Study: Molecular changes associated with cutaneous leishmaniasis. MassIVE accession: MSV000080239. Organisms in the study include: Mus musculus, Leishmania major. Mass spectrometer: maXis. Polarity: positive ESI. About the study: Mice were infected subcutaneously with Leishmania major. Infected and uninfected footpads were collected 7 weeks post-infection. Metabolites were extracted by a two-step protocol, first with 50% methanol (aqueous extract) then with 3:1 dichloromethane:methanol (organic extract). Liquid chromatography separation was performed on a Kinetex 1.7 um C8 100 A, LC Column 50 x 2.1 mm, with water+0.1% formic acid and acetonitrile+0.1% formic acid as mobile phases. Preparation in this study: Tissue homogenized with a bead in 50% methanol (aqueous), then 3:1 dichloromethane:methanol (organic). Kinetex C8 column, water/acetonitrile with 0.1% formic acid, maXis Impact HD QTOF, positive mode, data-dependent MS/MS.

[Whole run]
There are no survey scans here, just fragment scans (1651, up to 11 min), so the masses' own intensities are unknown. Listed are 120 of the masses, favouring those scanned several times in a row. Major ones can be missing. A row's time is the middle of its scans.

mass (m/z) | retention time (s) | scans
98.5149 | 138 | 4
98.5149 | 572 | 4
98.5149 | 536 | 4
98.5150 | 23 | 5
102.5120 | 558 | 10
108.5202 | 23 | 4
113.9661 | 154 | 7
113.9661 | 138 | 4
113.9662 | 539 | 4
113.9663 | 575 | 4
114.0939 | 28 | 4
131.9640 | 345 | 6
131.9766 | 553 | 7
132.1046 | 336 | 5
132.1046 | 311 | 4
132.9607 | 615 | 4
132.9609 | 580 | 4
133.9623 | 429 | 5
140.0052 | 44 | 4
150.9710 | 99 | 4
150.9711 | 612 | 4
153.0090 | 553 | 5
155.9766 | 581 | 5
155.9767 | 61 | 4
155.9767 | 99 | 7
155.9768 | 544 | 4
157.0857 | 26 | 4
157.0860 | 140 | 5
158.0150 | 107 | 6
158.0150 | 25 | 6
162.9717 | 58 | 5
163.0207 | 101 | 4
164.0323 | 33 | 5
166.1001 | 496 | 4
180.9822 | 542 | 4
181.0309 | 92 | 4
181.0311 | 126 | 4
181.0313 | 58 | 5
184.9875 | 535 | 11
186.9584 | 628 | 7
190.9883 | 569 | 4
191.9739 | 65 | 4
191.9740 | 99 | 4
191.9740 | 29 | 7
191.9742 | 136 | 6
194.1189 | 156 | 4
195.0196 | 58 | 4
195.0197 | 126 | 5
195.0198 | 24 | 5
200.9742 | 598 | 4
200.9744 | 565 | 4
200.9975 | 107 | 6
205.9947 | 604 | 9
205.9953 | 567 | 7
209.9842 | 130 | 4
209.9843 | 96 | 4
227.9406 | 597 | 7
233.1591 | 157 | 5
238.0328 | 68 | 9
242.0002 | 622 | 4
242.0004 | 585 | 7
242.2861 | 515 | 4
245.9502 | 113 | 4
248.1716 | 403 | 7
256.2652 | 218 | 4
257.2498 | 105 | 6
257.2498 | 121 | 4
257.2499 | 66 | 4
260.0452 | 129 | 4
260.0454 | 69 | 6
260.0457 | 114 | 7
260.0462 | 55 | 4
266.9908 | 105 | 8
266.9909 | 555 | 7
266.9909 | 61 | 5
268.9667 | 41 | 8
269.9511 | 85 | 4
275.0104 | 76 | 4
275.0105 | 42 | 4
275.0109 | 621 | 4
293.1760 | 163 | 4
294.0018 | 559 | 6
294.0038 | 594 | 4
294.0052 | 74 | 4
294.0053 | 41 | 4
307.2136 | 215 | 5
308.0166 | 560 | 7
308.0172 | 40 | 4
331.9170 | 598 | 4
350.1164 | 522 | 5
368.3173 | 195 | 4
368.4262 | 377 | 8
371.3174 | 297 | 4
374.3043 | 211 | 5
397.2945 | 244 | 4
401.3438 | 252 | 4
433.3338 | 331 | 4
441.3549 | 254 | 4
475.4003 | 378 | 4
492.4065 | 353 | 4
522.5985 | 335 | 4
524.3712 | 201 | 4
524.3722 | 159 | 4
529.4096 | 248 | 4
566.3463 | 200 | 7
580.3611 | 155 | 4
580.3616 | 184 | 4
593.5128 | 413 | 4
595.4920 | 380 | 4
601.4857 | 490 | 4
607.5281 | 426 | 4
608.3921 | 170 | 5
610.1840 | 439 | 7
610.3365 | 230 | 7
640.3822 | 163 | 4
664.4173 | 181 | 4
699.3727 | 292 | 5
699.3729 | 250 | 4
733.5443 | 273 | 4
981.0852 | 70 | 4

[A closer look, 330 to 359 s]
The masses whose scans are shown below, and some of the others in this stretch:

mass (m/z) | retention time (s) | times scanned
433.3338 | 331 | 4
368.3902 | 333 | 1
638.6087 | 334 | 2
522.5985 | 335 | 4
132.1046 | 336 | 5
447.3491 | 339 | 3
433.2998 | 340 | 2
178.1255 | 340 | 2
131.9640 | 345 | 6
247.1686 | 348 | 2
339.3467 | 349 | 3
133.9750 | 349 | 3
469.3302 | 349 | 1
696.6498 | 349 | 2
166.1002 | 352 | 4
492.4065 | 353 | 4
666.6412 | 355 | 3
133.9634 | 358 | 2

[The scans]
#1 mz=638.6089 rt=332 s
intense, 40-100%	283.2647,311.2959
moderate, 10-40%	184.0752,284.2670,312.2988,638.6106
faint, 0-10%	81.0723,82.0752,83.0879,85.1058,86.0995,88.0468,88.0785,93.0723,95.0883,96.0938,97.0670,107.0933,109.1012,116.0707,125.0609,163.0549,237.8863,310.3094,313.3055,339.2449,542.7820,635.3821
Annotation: Ion formula probably C40H80NO4+. Confidence 0.85.
Annotated peaks:
- 638.6106 C40H80NO4+ (precursor)
- 311.2959 C20H39O2+
- 283.2647 C18H35O2+

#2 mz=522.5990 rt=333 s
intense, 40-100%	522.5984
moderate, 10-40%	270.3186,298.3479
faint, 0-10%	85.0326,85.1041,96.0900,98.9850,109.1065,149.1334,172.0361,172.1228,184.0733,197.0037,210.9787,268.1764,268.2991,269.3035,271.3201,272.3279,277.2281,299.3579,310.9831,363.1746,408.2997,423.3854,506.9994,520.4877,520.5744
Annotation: Ion formula probably C36H76N+. Confidence 0.81.
Annotated peaks:
- 522.5984 C36H76N+ (precursor)
- 298.3479 C20H44N+
- 270.3186 C18H40N+
- 268.2991 C18H38N+

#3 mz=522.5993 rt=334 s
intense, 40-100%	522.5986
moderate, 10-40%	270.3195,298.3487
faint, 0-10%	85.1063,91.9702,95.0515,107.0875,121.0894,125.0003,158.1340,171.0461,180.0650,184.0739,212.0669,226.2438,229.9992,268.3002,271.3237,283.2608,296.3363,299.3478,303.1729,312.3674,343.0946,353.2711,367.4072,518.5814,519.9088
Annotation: Ion formula probably C36H76N+.

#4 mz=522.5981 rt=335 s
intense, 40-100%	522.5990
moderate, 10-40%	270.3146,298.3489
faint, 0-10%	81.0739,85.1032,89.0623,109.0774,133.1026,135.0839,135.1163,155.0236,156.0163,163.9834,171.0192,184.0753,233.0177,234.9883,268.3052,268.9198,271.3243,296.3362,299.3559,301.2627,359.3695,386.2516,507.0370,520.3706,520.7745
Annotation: Composition C36H76N+; not identified further. Confidence 0.97. Class: Organonitrogen compounds.
Annotated peaks:
- 522.5990 C36H76N+ (precursor)
- 298.3489 C20H44N+
- 270.3146 C18H40N+
- 85.1032 C6H13+

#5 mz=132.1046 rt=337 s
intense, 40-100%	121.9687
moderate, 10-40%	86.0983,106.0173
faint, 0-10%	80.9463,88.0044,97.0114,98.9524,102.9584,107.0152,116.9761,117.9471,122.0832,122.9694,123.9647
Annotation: Losses from the precursor: CH2O2 to 86.0983. No confident formula. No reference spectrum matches.

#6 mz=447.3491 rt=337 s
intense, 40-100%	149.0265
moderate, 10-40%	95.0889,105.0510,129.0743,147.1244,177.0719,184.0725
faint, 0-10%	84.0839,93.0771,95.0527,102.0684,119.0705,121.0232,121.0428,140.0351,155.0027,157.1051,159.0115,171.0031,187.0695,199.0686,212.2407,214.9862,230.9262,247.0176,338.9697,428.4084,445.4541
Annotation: Ion formula probably C28H47O4+. Much of the strong signal is not assigned to this ion.

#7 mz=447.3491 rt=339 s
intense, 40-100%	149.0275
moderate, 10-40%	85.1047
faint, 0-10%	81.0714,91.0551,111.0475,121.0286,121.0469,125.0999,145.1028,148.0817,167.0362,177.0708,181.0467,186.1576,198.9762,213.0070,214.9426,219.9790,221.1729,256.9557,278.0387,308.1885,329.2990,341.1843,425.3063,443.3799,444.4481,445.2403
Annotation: Composition C28H47O4+; not identified further. Much of the strong signal is not assigned to this ion.

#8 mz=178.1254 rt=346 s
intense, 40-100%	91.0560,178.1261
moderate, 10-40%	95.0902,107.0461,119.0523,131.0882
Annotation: Losses from the precursor: C3H9N to 119.0523. Ranked ion formulas (unconfirmed): C8H20NOS+ 0.39. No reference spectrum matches.

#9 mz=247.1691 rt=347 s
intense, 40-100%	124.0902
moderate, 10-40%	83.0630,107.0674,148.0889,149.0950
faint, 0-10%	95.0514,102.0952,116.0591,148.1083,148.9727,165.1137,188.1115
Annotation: Composition C12H19N6+; not identified further. A better scan would help confirm this. Much of the strong signal is not assigned to this ion.

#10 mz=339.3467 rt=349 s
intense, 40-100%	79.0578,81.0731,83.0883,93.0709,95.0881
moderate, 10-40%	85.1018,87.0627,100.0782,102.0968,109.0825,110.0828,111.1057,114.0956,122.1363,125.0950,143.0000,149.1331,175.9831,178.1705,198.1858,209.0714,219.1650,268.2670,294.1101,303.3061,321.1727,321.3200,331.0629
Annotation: No confident formula. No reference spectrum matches.

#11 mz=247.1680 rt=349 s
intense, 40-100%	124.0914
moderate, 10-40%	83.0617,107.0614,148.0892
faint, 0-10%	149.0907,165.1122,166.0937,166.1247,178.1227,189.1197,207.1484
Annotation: Composition C12H19N6+; not identified further. A better scan would help confirm this. Much of the strong signal is not assigned to this ion.

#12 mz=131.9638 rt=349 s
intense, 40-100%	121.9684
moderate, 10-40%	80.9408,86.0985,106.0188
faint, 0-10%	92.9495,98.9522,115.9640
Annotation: Likely inorganic or metal-containing ion. A better scan would help confirm this. Confidence 0.78.

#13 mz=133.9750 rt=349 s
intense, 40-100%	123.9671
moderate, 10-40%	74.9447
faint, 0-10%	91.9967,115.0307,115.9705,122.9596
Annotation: Likely inorganic or metal-containing ion. A better scan would help confirm this. Confidence 0.78.

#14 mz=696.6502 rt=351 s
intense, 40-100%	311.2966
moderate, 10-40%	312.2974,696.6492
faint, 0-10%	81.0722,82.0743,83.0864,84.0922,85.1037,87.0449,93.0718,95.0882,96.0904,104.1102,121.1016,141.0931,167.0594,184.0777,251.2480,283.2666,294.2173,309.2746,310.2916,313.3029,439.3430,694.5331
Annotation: Ion formula probably C43H86NO5+. Confidence 0.61.
Annotated peaks:
- 696.6492 C43H86NO5+ (precursor)
- 311.2966 C20H39O2+
Chance of each structure for C43H86NO5 [M]+:
- 2-hydroxyethyl-methyl-bis(2-octadecanoyloxyethyl)azanium, CCCCCCCCCCCCCCCCCC(=O)OCC[N+](C)(CCO)CCOC(=O)CCCCCCCCCCCCCCCCC, p=48%
- none of these, p=52%

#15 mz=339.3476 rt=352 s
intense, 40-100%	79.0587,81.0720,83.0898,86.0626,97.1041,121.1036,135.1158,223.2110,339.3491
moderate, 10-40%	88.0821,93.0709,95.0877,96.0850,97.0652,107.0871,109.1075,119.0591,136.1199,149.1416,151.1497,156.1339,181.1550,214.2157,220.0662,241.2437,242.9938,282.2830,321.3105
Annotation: No confident formula. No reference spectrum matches.

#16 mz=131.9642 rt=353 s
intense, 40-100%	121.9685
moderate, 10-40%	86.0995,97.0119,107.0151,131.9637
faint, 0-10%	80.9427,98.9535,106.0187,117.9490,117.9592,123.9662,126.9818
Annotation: Likely inorganic or metal-containing ion. Confidence 0.80.

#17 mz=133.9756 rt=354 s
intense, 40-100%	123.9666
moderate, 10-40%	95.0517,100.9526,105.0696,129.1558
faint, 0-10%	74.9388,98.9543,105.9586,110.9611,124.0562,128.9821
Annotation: Likely inorganic or metal-containing ion. A better scan would help confirm this. Confidence 0.78.

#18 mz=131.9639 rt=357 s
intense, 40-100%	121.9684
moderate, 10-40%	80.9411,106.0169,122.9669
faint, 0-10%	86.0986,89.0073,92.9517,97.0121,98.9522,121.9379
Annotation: Likely inorganic or metal-containing ion. Confidence 0.80.

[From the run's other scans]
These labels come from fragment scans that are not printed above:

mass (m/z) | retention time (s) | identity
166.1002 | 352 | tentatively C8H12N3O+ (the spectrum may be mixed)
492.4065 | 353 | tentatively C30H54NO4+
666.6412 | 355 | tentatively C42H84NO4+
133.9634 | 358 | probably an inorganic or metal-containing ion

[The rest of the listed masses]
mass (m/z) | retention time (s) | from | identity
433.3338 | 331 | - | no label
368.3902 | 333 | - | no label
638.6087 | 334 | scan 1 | tentatively C40H80NO4+
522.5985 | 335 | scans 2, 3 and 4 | tentatively C36H76N+
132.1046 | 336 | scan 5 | no label
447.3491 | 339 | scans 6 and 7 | tentatively C28H47O4+ (the spectrum may be mixed)
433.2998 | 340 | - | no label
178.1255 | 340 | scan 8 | no label
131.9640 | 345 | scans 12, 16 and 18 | probably an inorganic or metal-containing ion
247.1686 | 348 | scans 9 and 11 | probably C12H19N6+ (the spectrum may be mixed)
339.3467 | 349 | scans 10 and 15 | no label
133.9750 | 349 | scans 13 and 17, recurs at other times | probably an inorganic or metal-containing ion (perhaps background, or a peak's tail)
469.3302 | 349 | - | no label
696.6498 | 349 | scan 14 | tentatively C43H86NO5+